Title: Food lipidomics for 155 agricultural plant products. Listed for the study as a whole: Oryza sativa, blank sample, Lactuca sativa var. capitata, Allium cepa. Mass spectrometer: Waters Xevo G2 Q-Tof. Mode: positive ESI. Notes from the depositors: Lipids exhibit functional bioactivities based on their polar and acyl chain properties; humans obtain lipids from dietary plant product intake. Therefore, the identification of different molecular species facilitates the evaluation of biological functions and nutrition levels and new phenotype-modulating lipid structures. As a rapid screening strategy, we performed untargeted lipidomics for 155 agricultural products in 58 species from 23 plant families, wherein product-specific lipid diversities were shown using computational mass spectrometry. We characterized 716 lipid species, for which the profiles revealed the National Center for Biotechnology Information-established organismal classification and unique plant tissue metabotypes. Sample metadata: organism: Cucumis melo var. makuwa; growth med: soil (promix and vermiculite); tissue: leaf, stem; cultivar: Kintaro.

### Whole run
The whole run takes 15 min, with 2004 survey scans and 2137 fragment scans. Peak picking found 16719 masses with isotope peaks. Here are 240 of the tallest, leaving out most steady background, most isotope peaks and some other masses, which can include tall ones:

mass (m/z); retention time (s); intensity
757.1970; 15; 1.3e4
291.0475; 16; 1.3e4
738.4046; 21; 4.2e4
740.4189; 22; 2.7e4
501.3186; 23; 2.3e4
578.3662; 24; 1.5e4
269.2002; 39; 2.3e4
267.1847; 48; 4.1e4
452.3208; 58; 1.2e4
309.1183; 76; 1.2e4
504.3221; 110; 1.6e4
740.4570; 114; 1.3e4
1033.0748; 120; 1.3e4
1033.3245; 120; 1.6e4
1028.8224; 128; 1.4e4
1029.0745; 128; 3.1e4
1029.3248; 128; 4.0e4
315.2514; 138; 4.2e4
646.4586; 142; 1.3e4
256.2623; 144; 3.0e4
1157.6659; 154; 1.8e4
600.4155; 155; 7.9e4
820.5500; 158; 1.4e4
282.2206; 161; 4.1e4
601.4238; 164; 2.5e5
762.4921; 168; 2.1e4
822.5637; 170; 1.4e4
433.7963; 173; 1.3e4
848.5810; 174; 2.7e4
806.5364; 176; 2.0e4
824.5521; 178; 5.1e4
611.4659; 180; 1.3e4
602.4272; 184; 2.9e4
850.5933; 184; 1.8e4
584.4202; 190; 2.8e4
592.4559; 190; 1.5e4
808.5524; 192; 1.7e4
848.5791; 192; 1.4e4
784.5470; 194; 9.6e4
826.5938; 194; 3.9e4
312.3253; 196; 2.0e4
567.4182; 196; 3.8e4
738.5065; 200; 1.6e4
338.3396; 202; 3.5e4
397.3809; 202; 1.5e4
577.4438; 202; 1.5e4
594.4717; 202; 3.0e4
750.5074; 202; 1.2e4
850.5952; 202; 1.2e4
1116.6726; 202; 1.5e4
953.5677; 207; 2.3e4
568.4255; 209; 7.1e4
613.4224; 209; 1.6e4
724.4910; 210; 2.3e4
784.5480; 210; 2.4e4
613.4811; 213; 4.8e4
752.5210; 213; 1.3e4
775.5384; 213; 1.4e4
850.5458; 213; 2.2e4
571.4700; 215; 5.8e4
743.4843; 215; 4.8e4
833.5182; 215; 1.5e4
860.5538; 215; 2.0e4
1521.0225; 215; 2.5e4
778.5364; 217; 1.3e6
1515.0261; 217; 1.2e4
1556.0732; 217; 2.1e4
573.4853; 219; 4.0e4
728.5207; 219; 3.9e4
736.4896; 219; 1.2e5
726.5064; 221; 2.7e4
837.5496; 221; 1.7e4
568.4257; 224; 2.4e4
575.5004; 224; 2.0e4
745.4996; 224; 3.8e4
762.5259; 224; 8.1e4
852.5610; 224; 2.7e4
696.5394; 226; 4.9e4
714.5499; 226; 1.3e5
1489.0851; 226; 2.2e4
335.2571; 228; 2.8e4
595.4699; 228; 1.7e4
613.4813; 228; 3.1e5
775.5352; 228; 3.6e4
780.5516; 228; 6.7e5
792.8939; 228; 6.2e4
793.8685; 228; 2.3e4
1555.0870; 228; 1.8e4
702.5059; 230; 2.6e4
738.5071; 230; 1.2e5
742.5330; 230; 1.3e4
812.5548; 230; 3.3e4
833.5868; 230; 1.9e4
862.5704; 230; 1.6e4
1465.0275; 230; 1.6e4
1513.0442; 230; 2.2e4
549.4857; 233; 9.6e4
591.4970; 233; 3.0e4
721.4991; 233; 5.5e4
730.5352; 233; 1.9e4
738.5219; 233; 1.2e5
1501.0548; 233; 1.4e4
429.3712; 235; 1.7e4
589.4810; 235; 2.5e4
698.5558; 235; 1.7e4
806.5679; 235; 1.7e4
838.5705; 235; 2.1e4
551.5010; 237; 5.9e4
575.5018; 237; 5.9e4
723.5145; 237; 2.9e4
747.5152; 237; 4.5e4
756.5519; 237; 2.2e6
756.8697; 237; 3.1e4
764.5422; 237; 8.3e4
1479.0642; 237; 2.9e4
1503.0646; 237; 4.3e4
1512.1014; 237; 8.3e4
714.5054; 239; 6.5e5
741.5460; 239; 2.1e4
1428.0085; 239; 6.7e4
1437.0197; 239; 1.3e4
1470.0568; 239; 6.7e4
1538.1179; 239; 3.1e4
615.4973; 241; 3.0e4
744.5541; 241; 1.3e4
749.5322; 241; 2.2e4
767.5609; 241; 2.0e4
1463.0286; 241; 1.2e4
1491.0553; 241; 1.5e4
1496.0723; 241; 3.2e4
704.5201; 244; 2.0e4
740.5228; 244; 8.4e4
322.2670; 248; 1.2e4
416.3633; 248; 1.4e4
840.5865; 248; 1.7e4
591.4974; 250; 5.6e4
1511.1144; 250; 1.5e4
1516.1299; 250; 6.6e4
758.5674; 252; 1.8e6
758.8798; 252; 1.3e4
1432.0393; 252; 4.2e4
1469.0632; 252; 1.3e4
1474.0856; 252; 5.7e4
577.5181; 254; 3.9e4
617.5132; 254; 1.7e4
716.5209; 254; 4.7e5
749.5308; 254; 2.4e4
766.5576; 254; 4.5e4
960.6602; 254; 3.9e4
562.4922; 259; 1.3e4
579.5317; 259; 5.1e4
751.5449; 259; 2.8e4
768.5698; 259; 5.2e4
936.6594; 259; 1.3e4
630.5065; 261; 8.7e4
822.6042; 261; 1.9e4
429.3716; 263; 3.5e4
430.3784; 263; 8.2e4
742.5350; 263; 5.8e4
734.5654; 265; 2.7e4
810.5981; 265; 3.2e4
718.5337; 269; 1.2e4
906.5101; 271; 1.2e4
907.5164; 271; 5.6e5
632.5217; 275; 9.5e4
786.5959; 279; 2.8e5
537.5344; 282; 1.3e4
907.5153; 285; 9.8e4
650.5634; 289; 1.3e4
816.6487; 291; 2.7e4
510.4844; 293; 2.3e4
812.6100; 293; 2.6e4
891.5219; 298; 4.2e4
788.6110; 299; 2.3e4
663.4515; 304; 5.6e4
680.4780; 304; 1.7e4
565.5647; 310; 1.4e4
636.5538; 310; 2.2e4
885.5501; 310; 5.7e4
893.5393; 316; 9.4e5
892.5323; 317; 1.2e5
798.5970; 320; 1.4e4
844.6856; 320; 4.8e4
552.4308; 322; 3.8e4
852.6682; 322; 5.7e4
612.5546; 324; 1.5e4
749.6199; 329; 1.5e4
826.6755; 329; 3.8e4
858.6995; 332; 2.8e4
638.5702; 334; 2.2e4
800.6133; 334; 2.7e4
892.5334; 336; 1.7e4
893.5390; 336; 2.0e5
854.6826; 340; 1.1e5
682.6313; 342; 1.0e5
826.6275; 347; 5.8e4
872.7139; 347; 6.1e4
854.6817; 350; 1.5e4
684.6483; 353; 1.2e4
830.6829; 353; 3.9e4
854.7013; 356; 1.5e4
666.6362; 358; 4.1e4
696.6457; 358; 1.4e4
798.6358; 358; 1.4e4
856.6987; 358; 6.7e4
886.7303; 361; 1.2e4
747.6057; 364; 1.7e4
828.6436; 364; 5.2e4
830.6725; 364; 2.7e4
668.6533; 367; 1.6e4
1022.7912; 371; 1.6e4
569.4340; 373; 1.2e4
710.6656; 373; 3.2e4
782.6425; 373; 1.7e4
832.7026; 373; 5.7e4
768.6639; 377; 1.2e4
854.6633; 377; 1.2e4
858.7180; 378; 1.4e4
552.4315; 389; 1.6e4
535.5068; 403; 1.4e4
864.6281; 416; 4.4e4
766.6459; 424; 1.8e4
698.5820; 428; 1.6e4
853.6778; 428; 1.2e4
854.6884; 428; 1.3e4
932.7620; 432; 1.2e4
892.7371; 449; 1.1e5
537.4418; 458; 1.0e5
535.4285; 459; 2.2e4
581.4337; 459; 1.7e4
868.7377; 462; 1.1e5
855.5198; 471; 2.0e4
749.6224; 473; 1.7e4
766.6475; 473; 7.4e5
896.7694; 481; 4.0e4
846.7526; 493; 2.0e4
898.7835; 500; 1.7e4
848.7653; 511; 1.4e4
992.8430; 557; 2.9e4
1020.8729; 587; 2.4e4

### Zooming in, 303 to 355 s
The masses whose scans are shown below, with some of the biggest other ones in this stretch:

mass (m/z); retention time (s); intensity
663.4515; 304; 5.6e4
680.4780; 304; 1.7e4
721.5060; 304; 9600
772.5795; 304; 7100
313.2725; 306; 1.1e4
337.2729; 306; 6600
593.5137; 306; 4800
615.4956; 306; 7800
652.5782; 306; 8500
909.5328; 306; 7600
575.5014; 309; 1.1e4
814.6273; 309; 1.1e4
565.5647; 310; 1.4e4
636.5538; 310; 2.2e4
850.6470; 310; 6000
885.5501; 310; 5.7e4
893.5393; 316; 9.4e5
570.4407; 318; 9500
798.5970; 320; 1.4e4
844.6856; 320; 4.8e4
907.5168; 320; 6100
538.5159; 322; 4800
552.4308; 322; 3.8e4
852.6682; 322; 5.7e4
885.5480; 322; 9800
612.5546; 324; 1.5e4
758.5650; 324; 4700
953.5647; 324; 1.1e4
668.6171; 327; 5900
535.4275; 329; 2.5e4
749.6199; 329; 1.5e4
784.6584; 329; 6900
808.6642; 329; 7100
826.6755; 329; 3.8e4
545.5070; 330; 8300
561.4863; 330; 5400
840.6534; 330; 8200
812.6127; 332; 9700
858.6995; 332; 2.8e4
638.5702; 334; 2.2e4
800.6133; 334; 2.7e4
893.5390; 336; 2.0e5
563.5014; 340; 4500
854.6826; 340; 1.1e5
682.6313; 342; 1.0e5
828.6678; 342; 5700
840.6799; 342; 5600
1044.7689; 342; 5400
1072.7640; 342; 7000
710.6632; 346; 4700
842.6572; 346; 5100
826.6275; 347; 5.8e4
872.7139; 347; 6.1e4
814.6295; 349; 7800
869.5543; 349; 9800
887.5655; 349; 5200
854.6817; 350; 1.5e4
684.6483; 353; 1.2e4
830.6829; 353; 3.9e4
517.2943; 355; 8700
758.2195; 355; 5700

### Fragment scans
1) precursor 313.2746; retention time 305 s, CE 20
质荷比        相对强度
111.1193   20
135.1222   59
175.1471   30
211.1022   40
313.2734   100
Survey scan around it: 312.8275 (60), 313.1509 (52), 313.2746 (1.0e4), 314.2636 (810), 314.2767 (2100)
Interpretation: Ion formula C19H37O3+; adduct and structure open. Possibly formed in the source. Much of the strong signal is not assigned to this ion.

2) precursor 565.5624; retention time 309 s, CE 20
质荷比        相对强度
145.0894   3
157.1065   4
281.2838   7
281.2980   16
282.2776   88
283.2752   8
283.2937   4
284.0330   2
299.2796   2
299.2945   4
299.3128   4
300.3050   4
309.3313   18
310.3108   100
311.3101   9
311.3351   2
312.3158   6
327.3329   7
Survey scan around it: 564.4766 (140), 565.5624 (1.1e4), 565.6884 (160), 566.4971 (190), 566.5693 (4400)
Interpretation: Likely N-[2-(hexadecanoylamino)ethyl]octadecanamide, CCCCCCCCCCCCCCCCCC(=O)NCCNC(=O)CCCCCCCCCCCCCCC or a close isomer (C36H72N2O2, [M+H]+).
Assigned peaks: 281.2838 C19H37O+; 281.2980 C18H37N2+; 282.2776 C18H36NO+; 283.2752 C17H35N2O+; 299.2945 C19H39O2+; 310.3108 C20H40NO+

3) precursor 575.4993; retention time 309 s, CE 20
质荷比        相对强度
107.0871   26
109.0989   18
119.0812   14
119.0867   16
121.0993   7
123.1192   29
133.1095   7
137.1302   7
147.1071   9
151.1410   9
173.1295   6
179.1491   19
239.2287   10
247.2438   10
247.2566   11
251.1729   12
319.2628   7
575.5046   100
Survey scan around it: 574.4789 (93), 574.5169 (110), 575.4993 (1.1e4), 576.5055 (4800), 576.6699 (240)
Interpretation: Best ion formula, uncertain: C37H67O4+. A better scan would help confirm this.

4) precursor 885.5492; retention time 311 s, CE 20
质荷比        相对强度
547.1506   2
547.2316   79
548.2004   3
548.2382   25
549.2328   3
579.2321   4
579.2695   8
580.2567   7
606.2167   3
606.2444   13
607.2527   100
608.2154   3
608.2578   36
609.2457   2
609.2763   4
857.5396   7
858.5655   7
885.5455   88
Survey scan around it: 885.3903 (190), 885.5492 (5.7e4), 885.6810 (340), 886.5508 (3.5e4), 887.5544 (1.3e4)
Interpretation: Ion C55H73N4O6+, likely [M+H]+ of C55H72N4O6; structure open. Likely class: Tetrapyrroles and derivatives.
Assigned peaks: 547.2316 C33H31N4O4+; 548.2382 C35H34NO5+; 579.2695 C37H39O6+; 607.2527 C35H35N4O6+; 885.5455 C55H73N4O6+ precursor

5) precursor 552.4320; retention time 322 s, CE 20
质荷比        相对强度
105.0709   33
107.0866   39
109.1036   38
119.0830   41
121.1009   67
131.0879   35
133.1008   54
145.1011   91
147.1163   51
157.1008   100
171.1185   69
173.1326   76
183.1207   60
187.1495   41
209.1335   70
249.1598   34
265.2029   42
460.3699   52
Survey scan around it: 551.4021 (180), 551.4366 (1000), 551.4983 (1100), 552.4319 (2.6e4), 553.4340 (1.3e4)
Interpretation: Small ions: 107.0866 C8H11+.

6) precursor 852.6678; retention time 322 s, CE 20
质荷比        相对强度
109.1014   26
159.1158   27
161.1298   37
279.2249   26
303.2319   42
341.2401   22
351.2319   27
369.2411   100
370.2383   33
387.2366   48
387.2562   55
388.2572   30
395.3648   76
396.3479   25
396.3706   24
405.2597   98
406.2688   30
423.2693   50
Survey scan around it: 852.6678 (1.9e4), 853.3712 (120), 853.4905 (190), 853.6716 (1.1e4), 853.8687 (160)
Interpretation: Best ion formula, uncertain: C53H90NO7+.
Assigned peaks: 109.1014 C8H13+; 159.1158 C12H15+; 303.2319 C20H31O2+; 351.2319 C24H31O2+; 369.2411 C24H33O3+; 370.2383 C23H32NO3+; 387.2366 C20H35O7+; 395.3648 C29H47+; 396.3479 C24H46NO3+

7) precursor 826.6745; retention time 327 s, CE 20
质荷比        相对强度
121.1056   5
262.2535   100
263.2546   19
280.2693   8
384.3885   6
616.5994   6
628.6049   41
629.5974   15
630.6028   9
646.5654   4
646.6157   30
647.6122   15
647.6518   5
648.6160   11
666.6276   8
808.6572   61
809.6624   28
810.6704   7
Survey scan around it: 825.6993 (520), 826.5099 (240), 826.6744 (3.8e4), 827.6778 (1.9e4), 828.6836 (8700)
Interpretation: Tentatively the lipid HexCer 42:2;O3 (C48H91NO9, [M+H]+).
Assigned peaks: 262.2535 C18H32N+; 616.5994 C41H78NO2+; 628.6049 C42H78NO2+; 629.5974 C46H77+; 646.5654 C37H76NO7+; 646.6157 C42H80NO3+; 647.6122 C46H79O+; 647.6518 C47H83+; 808.6572 C48H90NO8+

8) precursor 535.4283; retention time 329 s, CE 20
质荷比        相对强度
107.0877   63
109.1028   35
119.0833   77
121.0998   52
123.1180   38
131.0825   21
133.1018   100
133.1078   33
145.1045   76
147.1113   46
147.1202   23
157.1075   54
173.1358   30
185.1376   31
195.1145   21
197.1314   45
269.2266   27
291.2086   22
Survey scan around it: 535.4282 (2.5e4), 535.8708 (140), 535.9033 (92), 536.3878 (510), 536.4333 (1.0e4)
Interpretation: Best ion formula, uncertain: C40H55+. A better scan would help confirm this. Much of the strong signal is not assigned to this ion.

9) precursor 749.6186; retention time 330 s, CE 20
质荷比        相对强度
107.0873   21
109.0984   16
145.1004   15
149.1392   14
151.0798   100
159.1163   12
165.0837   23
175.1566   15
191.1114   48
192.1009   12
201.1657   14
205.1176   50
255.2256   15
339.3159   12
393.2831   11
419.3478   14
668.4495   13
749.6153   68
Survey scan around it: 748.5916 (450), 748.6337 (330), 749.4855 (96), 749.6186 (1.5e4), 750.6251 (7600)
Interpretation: Best ion formula, uncertain: C53H81O2+. A better scan would help confirm this. Much of the strong signal is not assigned to this ion.

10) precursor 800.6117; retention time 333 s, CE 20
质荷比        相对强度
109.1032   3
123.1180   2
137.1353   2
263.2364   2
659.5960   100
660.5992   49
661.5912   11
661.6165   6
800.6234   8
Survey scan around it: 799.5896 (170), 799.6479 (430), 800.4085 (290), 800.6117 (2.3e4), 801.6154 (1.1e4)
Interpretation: Fragments are those of a phosphatidylethanolamine. Mass fits PE 40:2, C45H86NO8P, as [M+H]+.
Assigned peaks: 659.5960 C43H79O4+; 661.6165 C43H81O4+; 800.6234 C45H87NO8P+ precursor

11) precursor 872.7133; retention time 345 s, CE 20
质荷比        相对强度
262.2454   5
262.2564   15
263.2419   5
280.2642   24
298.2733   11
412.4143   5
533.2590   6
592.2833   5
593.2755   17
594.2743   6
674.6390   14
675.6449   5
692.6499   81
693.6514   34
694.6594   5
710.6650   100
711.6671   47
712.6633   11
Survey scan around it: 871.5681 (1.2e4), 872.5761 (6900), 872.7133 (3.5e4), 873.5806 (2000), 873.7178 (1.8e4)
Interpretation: Ion C50H98NO10+, likely [M+H]+ of C50H97NO10; structure open.
Assigned peaks: 280.2642 C18H34NO+; 298.2733 C18H36NO2+; 412.4143 C26H54NO2+; 674.6390 C44H84NO3+; 692.6499 C44H86NO4+; 710.6650 C44H88NO5+; 712.6633 C47H86NO3+

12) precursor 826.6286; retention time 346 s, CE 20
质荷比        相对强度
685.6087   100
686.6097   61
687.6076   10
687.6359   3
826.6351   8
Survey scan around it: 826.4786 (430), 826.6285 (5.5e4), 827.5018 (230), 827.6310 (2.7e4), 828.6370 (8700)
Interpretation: Lipid: PE 42:3 (C47H88NO8P, [M+H]+). Sum composition; the individual chains are not resolved.
Assigned peaks: 686.6097 C44H80NO4+; 826.6351 C47H89NO8P+ precursor

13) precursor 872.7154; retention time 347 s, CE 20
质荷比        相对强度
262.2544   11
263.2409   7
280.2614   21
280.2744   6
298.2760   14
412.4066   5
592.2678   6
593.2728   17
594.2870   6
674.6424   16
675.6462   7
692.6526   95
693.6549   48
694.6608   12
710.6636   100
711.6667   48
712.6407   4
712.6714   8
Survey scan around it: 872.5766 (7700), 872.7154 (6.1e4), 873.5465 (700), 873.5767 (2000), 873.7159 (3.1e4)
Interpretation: Ion C50H98NO10+, likely [M+H]+ of C50H97NO10; structure open. Likely class: Sphingolipids.
Assigned peaks: 262.2544 C18H32N+; 280.2614 C18H34NO+; 298.2760 C18H36NO2+; 674.6424 C44H84NO3+; 692.6526 C44H86NO4+; 693.6549 C48H85O2+; 710.6636 C44H88NO5+; 712.6407 C43H86NO6+

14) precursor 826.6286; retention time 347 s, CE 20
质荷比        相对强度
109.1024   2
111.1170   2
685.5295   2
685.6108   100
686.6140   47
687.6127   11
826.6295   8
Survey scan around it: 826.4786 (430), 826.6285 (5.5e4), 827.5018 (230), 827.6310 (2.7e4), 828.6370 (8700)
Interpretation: [M+H]+ of PE 42:3, C47H88NO8P (rule-based lipid annotation). Sum composition; the individual chains are not resolved.
Assigned peaks: 685.6108 C45H81O4+; 826.6295 C47H89NO8P+ precursor

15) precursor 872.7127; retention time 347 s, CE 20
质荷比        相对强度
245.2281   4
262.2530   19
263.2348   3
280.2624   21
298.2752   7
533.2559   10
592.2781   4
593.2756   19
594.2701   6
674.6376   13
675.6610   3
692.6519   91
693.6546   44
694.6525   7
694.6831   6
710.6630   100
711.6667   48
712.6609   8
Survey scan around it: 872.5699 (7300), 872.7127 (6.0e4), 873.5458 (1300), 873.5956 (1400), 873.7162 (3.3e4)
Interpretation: Ion C50H98NO10+, likely [M+H]+ of C50H97NO10; structure open. Likely class: Sphingolipids.
Assigned peaks: 245.2281 C18H29+; 262.2530 C18H32N+; 280.2624 C18H34NO+; 298.2752 C18H36NO2+; 692.6519 C44H86NO4+; 694.6525 C47H84NO2+; 694.6831 C48H88NO+; 710.6630 C44H88NO5+; 712.6609 C47H86NO3+

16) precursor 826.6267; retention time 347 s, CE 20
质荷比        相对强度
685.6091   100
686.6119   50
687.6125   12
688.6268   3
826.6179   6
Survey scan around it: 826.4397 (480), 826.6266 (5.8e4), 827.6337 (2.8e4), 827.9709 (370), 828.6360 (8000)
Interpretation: phosphatidylethanolamine; PE 42:3; C47H88NO8P; [M+H]+. Sum composition; the individual chains are not resolved.
Assigned peaks: 685.6091 C45H81O4+; 686.6119 C44H80NO4+

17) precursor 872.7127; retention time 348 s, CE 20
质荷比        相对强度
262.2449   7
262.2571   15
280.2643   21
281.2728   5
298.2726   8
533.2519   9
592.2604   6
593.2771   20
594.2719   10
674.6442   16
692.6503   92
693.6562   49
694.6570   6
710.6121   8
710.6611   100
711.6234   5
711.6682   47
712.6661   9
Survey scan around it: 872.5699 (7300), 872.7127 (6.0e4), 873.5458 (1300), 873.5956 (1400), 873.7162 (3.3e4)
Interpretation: Ion C50H98NO10+, likely [M+H]+ of C50H97NO10; structure open. Likely class: Sphingolipids.
Assigned peaks: 280.2643 C18H34NO+; 298.2726 C18H36NO2+; 674.6442 C44H84NO3+; 692.6503 C44H86NO4+; 693.6562 C48H85O2+; 710.6611 C44H88NO5+; 711.6234 C47H83O4+; 711.6682 C48H87O3+

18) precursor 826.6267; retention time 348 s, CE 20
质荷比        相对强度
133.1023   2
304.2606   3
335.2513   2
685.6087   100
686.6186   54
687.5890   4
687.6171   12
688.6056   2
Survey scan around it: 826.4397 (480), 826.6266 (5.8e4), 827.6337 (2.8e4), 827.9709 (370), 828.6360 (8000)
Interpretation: phosphatidylethanolamine; PE 42:3; C47H88NO8P; [M+H]+.
Assigned peaks: 686.6186 C41H85NO4P+

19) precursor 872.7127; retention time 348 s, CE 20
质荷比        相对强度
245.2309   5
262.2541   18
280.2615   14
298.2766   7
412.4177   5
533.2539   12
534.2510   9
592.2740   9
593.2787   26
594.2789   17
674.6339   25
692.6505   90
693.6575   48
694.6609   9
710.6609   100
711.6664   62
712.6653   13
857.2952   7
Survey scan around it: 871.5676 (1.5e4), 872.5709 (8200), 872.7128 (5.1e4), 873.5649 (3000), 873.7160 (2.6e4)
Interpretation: Ion C50H98NO10+, likely [M+H]+ of C50H97NO10; structure open. Likely class: Sphingolipids.
Assigned peaks: 262.2541 C18H32N+; 280.2615 C18H34NO+; 298.2766 C18H36NO2+; 412.4177 C26H54NO2+; 674.6339 C40H84NO6+; 692.6505 C44H86NO4+; 693.6575 C48H85O2+; 710.6609 C44H88NO5+; 711.6664 C48H87O3+

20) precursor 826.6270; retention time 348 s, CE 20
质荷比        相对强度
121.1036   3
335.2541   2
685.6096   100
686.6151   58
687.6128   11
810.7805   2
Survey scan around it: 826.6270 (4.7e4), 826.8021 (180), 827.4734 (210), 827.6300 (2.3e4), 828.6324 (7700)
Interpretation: PE 42:3, C47H88NO8P, [M+H]+; phosphatidylethanolamine by its class-specific fragments. Only the total of carbons and double bonds is known.
Assigned peaks: 685.6096 C45H81O4+

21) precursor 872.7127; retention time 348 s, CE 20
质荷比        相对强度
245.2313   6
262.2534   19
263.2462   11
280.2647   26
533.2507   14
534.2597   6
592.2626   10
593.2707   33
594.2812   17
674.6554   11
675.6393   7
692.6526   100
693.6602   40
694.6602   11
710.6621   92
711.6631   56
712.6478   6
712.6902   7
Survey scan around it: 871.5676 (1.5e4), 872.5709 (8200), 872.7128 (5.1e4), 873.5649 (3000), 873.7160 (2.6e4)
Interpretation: Ion C50H98NO10+, likely [M+H]+ of C50H97NO10; structure open. Likely class: Sphingolipids.
Assigned peaks: 262.2534 C18H32N+; 280.2647 C18H34NO+; 674.6554 C48H84N+; 675.6393 C48H83O+; 692.6526 C44H86NO4+; 693.6602 C48H85O2+; 710.6621 C44H88NO5+; 711.6631 C48H87O3+; 712.6478 C43H86NO6+; 712.6902 C48H90NO2+

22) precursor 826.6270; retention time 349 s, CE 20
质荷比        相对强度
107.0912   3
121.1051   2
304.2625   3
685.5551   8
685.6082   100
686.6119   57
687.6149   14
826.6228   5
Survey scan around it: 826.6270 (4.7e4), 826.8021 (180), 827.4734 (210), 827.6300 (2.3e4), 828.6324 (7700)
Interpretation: Fragments are those of a phosphatidylethanolamine. Mass fits PE 42:3, C47H88NO8P, as [M+H]+. Only the total of carbons and double bonds is known.
Assigned peaks: 686.6119 C44H80NO4+; 826.6228 C47H89NO8P+ precursor

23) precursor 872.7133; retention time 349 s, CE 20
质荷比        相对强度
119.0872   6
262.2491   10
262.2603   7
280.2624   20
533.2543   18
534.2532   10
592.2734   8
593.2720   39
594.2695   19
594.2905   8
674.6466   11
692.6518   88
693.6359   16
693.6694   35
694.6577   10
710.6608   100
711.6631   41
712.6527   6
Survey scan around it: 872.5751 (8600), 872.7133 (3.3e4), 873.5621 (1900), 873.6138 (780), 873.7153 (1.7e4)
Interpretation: Ion C50H98NO10+, likely [M+H]+ of C50H97NO10; structure open. Likely class: Sphingolipids.
Assigned peaks: 119.0872 C9H11+; 280.2624 C18H34NO+; 674.6466 C44H84NO3+; 692.6518 C44H86NO4+; 693.6359 C44H85O5+; 693.6694 C45H89O4+; 710.6608 C44H88NO5+

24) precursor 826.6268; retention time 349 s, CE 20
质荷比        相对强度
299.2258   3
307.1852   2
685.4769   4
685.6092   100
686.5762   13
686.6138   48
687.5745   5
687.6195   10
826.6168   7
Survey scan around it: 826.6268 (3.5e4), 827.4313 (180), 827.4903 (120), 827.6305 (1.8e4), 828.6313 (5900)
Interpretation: Lipid: PE 42:3 (C47H88NO8P, [M+H]+).
Assigned peaks: 685.6092 C45H81O4+

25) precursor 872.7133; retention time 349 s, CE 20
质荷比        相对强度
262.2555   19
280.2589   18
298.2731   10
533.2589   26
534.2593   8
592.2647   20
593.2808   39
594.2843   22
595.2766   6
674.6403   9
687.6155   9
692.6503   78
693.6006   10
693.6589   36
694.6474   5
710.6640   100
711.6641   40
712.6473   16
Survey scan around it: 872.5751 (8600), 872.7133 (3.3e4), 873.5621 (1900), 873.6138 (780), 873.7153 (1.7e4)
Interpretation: Ion C50H98NO10+, likely [M+H]+ of C50H97NO10; structure open. Likely class: Sphingolipids.
Assigned peaks: 262.2555 C18H32N+; 298.2731 C18H36NO2+; 674.6403 C44H84NO3+; 687.6155 C41H83O7+; 692.6503 C44H86NO4+; 693.6006 C43H81O6+; 693.6589 C48H85O2+; 694.6474 C47H84NO2+; 710.6640 C44H88NO5+; 711.6641 C48H87O3+; 712.6473 C43H86NO6+

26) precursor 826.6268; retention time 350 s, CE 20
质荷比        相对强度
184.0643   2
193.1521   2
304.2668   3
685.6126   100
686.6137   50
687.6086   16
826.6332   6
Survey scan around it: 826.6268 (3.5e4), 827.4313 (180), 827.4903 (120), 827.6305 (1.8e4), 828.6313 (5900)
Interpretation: Level 3: PE 42:3 | C47H88NO8P | [M+H]+. Sum composition; the individual chains are not resolved.
Assigned peaks: 685.6126 C45H81O4+; 826.6332 C47H89NO8P+ precursor

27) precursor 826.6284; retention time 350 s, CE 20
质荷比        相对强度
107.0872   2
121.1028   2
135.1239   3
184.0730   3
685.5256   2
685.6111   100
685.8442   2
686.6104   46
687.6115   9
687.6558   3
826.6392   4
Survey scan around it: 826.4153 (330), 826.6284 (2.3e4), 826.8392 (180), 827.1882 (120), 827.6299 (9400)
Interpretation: [M+H]+ of PE 42:3, C47H88NO8P (rule-based lipid annotation). Sum composition; the individual chains are not resolved.
Assigned peaks: 685.6111 C45H81O4+; 686.6104 C44H80NO4+; 826.6392 C47H89NO8P+ precursor

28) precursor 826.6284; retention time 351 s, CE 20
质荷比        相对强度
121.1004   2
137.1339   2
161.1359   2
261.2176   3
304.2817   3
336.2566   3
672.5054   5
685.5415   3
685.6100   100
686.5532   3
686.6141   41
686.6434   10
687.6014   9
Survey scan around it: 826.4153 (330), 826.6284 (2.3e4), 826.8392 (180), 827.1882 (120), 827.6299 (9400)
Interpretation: Level 3: PE 42:3 | C47H88NO8P | [M+H]+. Sum composition; the individual chains are not resolved.
Assigned peaks: 685.6100 C45H81O4+; 687.6014 C41H84O5P+

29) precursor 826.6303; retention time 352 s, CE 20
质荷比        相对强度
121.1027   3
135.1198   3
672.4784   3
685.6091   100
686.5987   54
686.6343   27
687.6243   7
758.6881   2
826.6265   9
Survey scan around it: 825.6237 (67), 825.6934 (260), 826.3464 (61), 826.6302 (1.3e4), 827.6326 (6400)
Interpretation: Level 3: PE 42:3 | C47H88NO8P | [M+H]+. Sum composition; the individual chains are not resolved.
Assigned peaks: 685.6091 C45H81O4+; 826.6265 C47H89NO8P+ precursor

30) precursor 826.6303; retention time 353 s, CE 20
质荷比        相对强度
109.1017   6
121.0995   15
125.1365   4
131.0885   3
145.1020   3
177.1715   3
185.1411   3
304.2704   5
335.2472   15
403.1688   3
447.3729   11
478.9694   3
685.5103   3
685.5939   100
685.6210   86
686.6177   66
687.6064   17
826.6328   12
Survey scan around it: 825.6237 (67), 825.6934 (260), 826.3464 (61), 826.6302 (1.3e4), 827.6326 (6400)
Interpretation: Lipid: PE 42:3 (C47H88NO8P, [M+H]+).
Assigned peaks: 109.1017 C8H13+; 686.6177 C41H85NO4P+; 826.6328 C47H89NO8P+ precursor

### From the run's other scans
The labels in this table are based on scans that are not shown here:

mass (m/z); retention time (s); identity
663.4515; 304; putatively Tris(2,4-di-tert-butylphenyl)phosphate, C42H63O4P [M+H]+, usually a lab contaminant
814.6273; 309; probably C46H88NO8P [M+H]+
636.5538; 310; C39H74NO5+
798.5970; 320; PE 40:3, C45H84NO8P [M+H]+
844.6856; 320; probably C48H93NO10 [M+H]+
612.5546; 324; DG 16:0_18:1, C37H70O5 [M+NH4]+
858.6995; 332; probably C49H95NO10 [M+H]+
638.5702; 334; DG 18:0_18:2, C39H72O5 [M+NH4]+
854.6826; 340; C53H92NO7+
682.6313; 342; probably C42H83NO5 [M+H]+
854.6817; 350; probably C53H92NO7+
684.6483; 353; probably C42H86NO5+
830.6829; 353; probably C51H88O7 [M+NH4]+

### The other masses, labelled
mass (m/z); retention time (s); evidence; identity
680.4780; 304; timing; probably [M+NH4]+ of the molecule that gives 663.4515 (putatively Tris(2,4-di-tert-butylphenyl)phosphate), usually a lab contaminant
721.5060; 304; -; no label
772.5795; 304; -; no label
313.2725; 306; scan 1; probably C19H37O3+ (the spectrum may be mixed)
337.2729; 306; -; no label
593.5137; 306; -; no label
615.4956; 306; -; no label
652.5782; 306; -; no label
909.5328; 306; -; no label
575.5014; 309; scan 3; tentatively C37H67O4+
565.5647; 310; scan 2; likely N-[2-(hexadecanoylamino)ethyl]octadecanamide or an isomer, C36H72N2O2 [M+H]+, usually a lab contaminant
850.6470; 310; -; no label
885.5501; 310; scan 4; probably C55H72N4O6 [M+H]+
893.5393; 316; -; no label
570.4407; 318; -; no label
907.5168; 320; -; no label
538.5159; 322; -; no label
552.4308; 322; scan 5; no label
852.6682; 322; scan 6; tentatively C53H90NO7+
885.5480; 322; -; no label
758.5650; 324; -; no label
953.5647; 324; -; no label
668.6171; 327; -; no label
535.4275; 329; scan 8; tentatively C40H55+ (the spectrum may be mixed)
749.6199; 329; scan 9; tentatively C53H81O2+ (the spectrum may be mixed)
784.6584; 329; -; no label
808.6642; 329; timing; probably [M+H-H2O]+ of the molecule that gives 826.6755 (tentatively HexCer 42:2;O3)
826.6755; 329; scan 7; tentatively HexCer 42:2;O3, C48H91NO9 [M+H]+
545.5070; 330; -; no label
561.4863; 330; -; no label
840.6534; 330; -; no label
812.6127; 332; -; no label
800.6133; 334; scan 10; PE 40:2, C45H86NO8P [M+H]+
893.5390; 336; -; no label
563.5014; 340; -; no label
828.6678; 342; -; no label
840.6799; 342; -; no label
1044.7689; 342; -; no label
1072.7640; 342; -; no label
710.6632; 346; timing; probably an in-source fragment of the molecule that gives 872.7139 (C50H97NO10)
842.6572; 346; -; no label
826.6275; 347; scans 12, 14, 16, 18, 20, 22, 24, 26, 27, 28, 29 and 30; PE 42:3, C47H88NO8P [M+H]+
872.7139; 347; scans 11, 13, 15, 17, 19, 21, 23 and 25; probably C50H97NO10 [M+H]+
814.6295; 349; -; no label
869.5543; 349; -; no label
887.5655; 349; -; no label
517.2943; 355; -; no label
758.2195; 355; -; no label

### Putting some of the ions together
- At 304 s, 2 masses probably come from one molecule, putatively Tris(2,4-di-tert-butylphenyl)phosphate (C42H63O4P), usually a lab contaminant: 663.4515 [M+H]+ and 680.4780 [M+NH4]+.
- At 329 s, 2 masses probably come from one molecule, tentatively HexCer 42:2;O3 (C48H91NO9): 826.6755 [M+H]+ and 808.6642 [M+H-H2O]+.
- At 347 s, 2 masses probably come from one molecule, C50H97NO10: 872.7139 [M+H]+ and 710.6632 fragment.